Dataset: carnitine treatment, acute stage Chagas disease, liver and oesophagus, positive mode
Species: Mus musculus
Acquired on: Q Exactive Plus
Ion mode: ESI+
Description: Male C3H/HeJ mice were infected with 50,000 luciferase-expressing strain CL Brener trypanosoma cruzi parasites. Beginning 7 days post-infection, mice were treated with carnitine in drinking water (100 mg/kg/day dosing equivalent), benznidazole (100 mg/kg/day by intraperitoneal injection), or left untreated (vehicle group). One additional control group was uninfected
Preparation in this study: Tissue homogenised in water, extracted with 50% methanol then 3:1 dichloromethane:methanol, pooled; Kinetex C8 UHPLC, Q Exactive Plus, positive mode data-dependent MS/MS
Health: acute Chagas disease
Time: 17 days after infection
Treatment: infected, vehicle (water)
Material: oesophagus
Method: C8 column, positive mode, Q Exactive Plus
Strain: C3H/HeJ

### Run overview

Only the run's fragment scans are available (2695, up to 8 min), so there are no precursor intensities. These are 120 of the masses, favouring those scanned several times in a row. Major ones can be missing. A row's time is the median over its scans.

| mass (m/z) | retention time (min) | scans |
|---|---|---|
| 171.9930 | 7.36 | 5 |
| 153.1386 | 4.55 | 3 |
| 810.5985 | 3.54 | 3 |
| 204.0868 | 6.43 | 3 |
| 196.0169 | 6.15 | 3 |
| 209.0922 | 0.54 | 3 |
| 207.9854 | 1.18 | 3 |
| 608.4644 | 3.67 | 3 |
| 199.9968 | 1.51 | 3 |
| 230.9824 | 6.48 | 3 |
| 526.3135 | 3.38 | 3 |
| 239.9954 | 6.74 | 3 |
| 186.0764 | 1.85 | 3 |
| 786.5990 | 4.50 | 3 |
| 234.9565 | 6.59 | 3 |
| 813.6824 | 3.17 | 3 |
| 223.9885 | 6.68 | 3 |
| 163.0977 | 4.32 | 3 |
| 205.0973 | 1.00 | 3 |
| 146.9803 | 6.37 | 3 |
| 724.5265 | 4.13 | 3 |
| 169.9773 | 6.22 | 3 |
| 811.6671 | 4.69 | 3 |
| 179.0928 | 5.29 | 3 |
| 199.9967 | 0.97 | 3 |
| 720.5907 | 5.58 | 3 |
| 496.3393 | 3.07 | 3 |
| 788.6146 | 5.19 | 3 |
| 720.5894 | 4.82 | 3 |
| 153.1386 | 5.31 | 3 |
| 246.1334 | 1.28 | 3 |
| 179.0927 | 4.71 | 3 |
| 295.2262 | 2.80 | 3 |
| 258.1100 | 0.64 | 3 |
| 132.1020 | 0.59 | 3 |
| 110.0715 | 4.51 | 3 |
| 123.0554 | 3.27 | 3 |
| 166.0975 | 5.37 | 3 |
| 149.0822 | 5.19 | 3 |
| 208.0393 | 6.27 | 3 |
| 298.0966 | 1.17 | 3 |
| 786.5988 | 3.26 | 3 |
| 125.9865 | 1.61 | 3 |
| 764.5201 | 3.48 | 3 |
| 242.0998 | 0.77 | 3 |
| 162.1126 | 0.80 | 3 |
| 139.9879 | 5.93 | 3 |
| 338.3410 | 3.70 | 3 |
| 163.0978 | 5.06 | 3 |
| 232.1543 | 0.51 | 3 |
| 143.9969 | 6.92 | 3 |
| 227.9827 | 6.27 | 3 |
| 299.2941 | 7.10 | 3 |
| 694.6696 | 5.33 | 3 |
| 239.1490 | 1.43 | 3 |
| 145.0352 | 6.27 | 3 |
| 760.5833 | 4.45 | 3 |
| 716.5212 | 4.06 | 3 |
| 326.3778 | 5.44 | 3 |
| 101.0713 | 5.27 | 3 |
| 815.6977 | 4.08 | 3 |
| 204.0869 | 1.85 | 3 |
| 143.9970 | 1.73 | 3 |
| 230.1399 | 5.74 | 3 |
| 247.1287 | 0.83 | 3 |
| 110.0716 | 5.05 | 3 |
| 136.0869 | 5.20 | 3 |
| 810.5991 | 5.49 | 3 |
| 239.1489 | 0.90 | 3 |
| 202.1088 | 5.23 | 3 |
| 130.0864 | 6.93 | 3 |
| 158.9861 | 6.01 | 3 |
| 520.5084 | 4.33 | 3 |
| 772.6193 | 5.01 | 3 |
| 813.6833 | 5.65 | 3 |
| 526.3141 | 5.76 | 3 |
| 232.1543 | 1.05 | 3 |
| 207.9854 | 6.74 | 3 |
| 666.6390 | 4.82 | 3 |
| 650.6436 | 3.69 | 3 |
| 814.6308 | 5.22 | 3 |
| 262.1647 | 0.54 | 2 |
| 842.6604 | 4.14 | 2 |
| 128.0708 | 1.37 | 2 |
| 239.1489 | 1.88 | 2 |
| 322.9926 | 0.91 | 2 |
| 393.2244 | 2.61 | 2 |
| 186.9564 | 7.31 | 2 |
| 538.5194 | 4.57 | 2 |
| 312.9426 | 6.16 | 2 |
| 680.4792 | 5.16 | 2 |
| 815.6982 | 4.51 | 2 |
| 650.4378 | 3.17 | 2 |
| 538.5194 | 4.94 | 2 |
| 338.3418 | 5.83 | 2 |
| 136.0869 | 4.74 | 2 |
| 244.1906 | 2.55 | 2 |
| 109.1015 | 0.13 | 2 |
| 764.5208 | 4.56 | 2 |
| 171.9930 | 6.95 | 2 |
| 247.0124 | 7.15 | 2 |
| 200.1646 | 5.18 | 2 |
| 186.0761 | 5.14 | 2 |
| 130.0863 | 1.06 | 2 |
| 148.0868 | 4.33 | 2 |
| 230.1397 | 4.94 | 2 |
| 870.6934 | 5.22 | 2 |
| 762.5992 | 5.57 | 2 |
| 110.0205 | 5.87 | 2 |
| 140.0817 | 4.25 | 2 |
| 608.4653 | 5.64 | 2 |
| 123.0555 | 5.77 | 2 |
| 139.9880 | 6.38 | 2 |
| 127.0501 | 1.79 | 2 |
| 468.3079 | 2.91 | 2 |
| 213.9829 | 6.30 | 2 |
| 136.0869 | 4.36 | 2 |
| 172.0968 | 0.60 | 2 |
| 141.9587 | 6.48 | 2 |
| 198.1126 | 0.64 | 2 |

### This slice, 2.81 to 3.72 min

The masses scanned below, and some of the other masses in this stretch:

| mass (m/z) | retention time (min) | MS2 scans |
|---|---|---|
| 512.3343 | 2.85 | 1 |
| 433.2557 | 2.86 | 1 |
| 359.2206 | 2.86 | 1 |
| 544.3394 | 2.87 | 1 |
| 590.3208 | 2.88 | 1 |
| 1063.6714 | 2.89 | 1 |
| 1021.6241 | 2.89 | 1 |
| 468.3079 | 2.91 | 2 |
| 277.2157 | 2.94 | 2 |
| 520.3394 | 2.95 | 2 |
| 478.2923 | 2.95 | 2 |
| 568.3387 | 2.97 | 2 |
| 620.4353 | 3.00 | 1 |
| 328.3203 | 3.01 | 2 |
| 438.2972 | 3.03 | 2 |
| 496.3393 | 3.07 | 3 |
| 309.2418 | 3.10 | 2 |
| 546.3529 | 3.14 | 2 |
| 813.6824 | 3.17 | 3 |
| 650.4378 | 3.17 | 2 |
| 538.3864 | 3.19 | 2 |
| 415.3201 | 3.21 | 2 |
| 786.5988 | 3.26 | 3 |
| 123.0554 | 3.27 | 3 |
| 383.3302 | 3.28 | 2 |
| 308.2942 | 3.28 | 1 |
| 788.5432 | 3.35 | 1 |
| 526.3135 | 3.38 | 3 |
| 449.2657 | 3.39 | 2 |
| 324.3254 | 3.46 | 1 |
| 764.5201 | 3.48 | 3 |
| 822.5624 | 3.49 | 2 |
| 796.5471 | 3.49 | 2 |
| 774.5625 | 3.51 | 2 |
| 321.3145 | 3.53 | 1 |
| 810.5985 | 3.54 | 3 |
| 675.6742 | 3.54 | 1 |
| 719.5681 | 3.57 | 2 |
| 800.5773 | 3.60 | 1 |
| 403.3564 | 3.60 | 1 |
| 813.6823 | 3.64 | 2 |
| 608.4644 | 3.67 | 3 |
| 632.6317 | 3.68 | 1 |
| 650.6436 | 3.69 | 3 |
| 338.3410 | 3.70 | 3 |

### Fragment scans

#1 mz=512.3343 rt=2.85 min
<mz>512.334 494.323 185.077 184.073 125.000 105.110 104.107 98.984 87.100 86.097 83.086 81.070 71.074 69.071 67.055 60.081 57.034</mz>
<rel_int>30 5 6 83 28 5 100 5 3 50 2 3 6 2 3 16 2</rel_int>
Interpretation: Tentatively the lipid LPC 16:0;O (C24H50NO8P, [M+H]+). Confidence 0.97.
Fragment ions:
60.081 = C3H10N+
86.097 = C5H12N+
98.984 = H4O4P+
104.107 = C5H14NO+
125.000 = C2H6O4P+
184.073 = C5H15NO4P+
494.323 = C24H49NO7P+ (loss of H2O)
512.334 = C24H51NO8P+ (precursor)

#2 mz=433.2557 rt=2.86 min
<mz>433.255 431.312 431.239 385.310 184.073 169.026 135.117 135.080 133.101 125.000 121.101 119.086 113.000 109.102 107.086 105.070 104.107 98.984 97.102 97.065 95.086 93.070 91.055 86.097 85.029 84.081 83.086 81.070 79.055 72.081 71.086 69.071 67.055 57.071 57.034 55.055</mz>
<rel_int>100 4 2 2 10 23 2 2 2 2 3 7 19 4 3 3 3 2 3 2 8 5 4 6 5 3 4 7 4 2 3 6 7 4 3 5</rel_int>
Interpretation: Small ions: 135.117 C10H15+, 133.101 C10H13+, 121.101 C9H13+, 119.086 C9H11+, 109.102 C8H13+, 107.086 C8H11+, 105.070 C8H9+, 104.107 C5H14NO+, 97.102 C7H13+, 97.065 C6H9O+, 95.086 C7H11+, 93.070 C7H9+, 91.055 C7H7+, 86.097 C5H12N+, 85.029 C4H5O2+, 84.081 C5H10N+, 83.086 C6H11+, 81.070 C6H9+, 79.055 C6H7+, 72.081 C4H10N+, 71.086 C5H11+, 69.071 C5H9+, 67.055 C5H7+, 57.071 C4H9+, 57.034 C3H5O+, 55.055 C4H7+.

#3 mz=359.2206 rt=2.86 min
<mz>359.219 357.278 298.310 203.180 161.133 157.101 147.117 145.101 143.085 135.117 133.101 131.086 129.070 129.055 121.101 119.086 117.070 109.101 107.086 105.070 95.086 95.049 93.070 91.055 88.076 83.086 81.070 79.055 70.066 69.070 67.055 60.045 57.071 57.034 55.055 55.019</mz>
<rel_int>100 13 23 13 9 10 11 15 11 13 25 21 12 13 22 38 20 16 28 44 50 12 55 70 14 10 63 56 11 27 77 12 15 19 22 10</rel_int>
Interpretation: Small ions: 161.133 C12H17+, 157.101 C12H13+, 147.117 C11H15+, 145.101 C11H13+, 143.085 C11H11+, 135.117 C10H15+, 133.101 C10H13+, 131.086 C10H11+, 129.070 C10H9+, 129.055 C6H9O3+, 121.101 C9H13+, 119.086 C9H11+, 117.070 C9H9+, 109.101 C8H13+, 107.086 C8H11+, 105.070 C8H9+, 95.086 C7H11+, 95.049 C6H7O+, 93.070 C7H9+, 91.055 C7H7+, 88.076 C4H10NO+, 83.086 C6H11+, 81.070 C6H9+, 79.055 C6H7+, 70.066 C4H8N+, 69.070 C5H9+, 67.055 C5H7+, 60.045 C2H6NO+, 57.071 C4H9+, 57.034 C3H5O+, 55.055 C4H7+, 55.019 C3H3O+.

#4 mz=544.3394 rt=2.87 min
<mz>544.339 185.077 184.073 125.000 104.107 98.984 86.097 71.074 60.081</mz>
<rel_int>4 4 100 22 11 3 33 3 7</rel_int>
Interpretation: Ion formula probably C26H52NNaO7P+. Another ion of the same compound would help confirm this. Confidence 0.82.
Fragment ions:
60.081 = C3H10N+
86.097 = C5H12N+
104.107 = C5H14NO+
544.339 = C26H52NNaO7P+ (precursor)

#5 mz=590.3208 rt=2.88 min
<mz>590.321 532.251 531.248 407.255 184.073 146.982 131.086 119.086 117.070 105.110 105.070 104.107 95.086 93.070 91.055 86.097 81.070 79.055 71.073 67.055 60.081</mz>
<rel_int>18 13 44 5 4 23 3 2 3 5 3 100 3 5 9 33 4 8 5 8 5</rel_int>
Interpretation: Tentatively the lipid LPC 22:6 (C30H50NO7P, [M+Na]+). Confidence 0.70.
Fragment ions:
60.081 = C3H10N+
67.055 = C5H7+
79.055 = C6H7+
86.097 = C5H12N+
91.055 = C7H7+
93.070 = C7H9+
104.107 = C5H14NO+
146.982 = C2H5NaO4P+
531.248 = C27H41NaO7P+ (loss of C3H9N)
590.321 = C30H50NNaO7P+ (precursor)

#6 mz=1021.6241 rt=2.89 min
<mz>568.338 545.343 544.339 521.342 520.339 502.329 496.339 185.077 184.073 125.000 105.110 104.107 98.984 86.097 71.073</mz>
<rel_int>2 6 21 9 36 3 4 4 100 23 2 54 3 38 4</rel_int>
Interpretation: Small ions: 104.107 C5H14NO+, 86.097 C5H12N+.

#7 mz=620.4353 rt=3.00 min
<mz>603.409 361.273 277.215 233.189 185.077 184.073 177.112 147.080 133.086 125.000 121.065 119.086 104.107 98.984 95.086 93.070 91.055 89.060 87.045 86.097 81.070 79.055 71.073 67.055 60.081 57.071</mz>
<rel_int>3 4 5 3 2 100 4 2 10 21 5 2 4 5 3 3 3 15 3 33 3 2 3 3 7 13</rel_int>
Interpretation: Small ions: 89.060 C4H9O2+, 86.097 C5H12N+, 60.081 C3H10N+, 57.071 C4H9+.

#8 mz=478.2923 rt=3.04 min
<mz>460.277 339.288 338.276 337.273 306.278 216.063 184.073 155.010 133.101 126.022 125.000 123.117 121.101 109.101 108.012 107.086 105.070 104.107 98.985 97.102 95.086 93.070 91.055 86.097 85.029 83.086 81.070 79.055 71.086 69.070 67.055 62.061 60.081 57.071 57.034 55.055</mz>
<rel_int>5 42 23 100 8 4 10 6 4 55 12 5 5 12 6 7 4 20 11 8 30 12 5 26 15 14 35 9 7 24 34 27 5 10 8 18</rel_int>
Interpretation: Ion formula probably C23H45NO7P+. Confidence 0.77. Likely class: Glycerophospholipids.
Fragment ions:
55.055 = C4H7+
57.034 = C3H5O+
57.071 = C4H9+
60.081 = C3H10N+
62.061 = C2H8NO+
67.055 = C5H7+
69.070 = C5H9+
71.086 = C5H11+
79.055 = C6H7+
81.070 = C6H9+
83.086 = C6H11+
85.029 = C4H5O2+
86.097 = C5H12N+
91.055 = C7H7+
93.070 = C7H9+
95.086 = C7H11+
97.102 = C7H13+
98.985 = H4O4P+
104.107 = C5H14NO+
105.070 = C8H9+
107.086 = C8H11+
109.101 = C8H13+
121.101 = C9H13+
123.117 = C9H15+
125.000 = C2H6O4P+
155.010 = C3H8O5P+
184.073 = C5H15NO4P+
216.063 = C5H15NO6P+
337.273 = C21H37O3+

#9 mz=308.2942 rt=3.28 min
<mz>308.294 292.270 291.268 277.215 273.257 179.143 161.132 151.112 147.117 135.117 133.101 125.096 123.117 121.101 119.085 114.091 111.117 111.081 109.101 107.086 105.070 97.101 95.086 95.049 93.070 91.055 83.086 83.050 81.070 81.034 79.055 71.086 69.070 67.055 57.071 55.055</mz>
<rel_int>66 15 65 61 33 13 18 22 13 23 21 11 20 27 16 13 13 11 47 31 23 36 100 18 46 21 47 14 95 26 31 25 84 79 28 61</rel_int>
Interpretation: Tentatively the lipid FA 20:2 amide (C20H37NO, [M+H]+). Confidence 0.58.
Fragment ions:
55.055 = C4H7+
57.071 = C4H9+
67.055 = C5H7+
69.070 = C5H9+
71.086 = C5H11+
79.055 = C6H7+
81.034 = C5H5O+
81.070 = C6H9+
83.050 = C5H7O+
83.086 = C6H11+
91.055 = C7H7+
93.070 = C7H9+
95.049 = C6H7O+
95.086 = C7H11+
97.101 = C7H13+
105.070 = C8H9+
107.086 = C8H11+
109.101 = C8H13+
111.081 = C7H11O+
111.117 = C8H15+
114.091 = C6H12NO+
119.085 = C9H11+
121.101 = C9H13+
123.117 = C9H15+
125.096 = C8H13O+
133.101 = C10H13+
135.117 = C10H15+
147.117 = C11H15+
151.112 = C10H15O+
161.132 = C12H17+
179.143 = C12H19O+
273.257 = C20H33+ (loss of H2O + NH3)
291.268 = C20H35O+ (loss of NH3)
308.294 = C20H38NO+ (precursor)

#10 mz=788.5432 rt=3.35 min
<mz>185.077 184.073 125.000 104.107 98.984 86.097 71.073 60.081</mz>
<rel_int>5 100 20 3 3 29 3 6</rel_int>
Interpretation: Probably PS 36:2, C42H78NO10P, as [M+H]+. Confidence 0.85.
Fragment ions:
60.081 = C3H10N+
86.097 = C5H12N+
125.000 = C2H6O4P+
184.073 = C5H15NO4P+

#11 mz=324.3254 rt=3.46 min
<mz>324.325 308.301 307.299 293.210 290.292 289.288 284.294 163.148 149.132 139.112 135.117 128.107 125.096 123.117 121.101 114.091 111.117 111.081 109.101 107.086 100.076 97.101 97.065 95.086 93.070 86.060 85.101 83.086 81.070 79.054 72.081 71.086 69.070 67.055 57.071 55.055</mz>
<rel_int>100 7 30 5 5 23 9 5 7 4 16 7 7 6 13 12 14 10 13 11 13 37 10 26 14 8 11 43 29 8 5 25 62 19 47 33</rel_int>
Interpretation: Probably FA 21:1 amide, C21H41NO, as [M+H]+. Confidence 0.75.
Fragment ions:
55.055 = C4H7+
57.071 = C4H9+
67.055 = C5H7+
69.070 = C5H9+
71.086 = C5H11+
72.081 = C4H10N+
79.054 = C6H7+
81.070 = C6H9+
83.086 = C6H11+
85.101 = C6H13+
86.060 = C4H8NO+
93.070 = C7H9+
95.086 = C7H11+
97.065 = C6H9O+
97.101 = C7H13+
100.076 = C5H10NO+
107.086 = C8H11+
109.101 = C8H13+
111.081 = C7H11O+
111.117 = C8H15+
114.091 = C6H12NO+
121.101 = C9H13+
123.117 = C9H15+
125.096 = C8H13O+
128.107 = C7H14NO+
135.117 = C10H15+
139.112 = C9H15O+
149.132 = C11H17+
163.148 = C12H19+
289.288 = C21H37+ (loss of H2O + NH3)
307.299 = C21H39O+ (loss of NH3)
324.325 = C21H42NO+ (precursor)

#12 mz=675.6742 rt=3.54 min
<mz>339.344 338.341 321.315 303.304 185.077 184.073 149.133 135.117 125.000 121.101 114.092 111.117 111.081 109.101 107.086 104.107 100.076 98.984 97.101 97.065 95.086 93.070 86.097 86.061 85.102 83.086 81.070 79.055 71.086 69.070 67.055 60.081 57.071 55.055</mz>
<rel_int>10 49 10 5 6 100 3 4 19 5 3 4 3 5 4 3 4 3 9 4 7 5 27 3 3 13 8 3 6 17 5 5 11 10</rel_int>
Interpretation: Small ions: 97.101 C7H13+, 95.086 C7H11+, 86.097 C5H12N+, 83.086 C6H11+, 81.070 C6H9+, 71.086 C5H11+, 69.070 C5H9+, 60.081 C3H10N+, 57.071 C4H9+, 55.055 C4H7+.

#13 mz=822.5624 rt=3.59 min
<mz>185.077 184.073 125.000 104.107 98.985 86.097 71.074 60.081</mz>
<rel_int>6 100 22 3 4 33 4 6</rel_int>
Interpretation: Ion formula probably C44H82NNaO9P+. Confidence 0.86. Likely class: Glycerophospholipids. Another ion of the same compound would help confirm this.
Fragment ions:
60.081 = C3H10N+
86.097 = C5H12N+

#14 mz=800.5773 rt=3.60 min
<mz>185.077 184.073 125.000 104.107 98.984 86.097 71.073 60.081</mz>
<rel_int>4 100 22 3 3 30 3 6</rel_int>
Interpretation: Ion formula probably C44H83NO9P+. Confidence 0.88. Likely class: Glycerophospholipids.
Fragment ions:
60.081 = C3H10N+
86.097 = C5H12N+
125.000 = C2H6O4P+
184.073 = C5H15NO4P+

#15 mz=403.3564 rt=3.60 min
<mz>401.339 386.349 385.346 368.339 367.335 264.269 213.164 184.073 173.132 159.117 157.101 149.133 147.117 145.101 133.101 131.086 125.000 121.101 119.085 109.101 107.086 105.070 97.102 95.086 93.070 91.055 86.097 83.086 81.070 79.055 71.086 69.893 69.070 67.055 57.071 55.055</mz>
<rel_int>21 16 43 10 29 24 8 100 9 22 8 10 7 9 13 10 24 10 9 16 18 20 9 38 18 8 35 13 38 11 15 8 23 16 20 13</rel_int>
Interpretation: Neutral losses: H2O to 385.346, 2 H2O to 367.335. Small ions: 173.132 C13H17+, 159.117 C12H15+, 157.101 C12H13+, 149.133 C11H17+, 147.117 C11H15+, 145.101 C11H13+, 133.101 C10H13+, 131.086 C10H11+, 121.101 C9H13+, 119.085 C9H11+, 109.101 C8H13+, 107.086 C8H11+, 105.070 C8H9+, 97.102 C7H13+, 95.086 C7H11+, 93.070 C7H9+, 91.055 C7H7+, 86.097 C5H12N+, 83.086 C6H11+, 81.070 C6H9+, 79.055 C6H7+, 71.086 C5H11+, 69.070 C5H9+, 67.055 C5H7+, 57.071 C4H9+, 55.055 C4H7+.

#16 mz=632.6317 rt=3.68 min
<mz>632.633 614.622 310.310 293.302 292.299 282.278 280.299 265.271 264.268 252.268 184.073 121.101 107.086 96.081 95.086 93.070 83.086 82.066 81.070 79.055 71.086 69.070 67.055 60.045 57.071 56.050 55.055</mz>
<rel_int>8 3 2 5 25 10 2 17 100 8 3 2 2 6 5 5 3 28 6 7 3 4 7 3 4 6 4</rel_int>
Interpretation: Lipid: Cer 18:1;O2/24:0 (C42H83NO3, [M+H-H2O]+). Double-bond positions are not determined.
Fragment ions:
56.050 = C3H6N+
57.071 = C4H9+
67.055 = C5H7+
69.070 = C5H9+
79.055 = C6H7+
81.070 = C6H9+
82.066 = C5H8N+
93.070 = C7H9+
95.086 = C7H11+
96.081 = C6H10N+
264.268 = C18H34N+
292.299 = C20H38N+
632.633 = C42H82NO2+ (precursor)

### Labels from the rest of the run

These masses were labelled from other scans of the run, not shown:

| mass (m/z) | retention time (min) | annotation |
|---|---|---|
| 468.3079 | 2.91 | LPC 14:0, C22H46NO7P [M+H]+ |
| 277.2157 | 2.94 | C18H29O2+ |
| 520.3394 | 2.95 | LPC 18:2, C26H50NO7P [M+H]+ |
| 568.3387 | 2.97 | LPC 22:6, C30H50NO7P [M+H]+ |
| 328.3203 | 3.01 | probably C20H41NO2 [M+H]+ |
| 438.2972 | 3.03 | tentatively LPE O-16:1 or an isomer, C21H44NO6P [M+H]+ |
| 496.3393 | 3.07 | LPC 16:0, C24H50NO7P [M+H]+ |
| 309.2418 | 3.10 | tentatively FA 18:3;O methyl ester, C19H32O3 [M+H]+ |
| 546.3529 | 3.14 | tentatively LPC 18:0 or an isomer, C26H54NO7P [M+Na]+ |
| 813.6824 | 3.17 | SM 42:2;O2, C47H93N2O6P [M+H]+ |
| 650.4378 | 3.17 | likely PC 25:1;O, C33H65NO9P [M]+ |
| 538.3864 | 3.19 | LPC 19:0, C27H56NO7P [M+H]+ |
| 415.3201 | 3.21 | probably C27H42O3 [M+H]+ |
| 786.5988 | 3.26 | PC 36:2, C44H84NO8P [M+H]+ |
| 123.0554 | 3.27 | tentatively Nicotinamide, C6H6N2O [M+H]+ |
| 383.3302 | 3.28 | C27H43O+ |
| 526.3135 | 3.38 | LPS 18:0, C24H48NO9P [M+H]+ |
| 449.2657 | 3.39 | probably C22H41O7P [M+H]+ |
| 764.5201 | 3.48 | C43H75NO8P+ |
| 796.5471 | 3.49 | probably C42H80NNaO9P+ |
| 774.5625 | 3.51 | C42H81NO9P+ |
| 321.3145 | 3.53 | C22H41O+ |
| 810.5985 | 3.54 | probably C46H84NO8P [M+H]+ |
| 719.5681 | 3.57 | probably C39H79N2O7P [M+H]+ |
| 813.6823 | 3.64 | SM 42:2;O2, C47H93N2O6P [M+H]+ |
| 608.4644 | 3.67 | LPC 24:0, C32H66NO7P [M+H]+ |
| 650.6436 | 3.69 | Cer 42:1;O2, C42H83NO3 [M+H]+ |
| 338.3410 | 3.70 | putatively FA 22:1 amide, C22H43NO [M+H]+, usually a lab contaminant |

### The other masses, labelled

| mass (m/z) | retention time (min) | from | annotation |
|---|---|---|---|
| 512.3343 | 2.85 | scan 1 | tentatively LPC 16:0;O, C24H50NO8P [M+H]+ |
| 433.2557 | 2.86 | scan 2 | not assigned |
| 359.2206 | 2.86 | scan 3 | not assigned |
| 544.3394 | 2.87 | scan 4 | tentatively C26H52NNaO7P+ |
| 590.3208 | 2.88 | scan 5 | tentatively LPC 22:6, C30H50NO7P [M+Na]+ |
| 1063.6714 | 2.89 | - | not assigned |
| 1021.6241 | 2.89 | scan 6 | not assigned |
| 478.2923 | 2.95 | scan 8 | tentatively C23H45NO7P+ |
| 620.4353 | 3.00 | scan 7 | not assigned |
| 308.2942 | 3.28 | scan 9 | tentatively FA 20:2 amide, C20H37NO [M+H]+ |
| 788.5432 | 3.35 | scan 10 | likely PS 36:2, C42H78NO10P [M+H]+ |
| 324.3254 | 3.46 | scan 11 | likely FA 21:1 amide, C21H41NO [M+H]+ |
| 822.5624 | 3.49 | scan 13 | tentatively C44H82NNaO9P+ |
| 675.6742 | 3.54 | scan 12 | not assigned |
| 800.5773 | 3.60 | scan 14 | tentatively C44H83NO9P+ |
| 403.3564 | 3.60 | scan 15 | not assigned |
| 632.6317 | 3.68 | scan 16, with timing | probably [M+H-H2O]+ of the molecule that gives 650.6436 (Cer 42:1;O2) |

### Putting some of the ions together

- At 3.69 min, 2 masses probably come from one molecule, Cer 42:1;O2 (C42H83NO3): 650.6436 [M+H]+ and 632.6317 [M+H-H2O]+.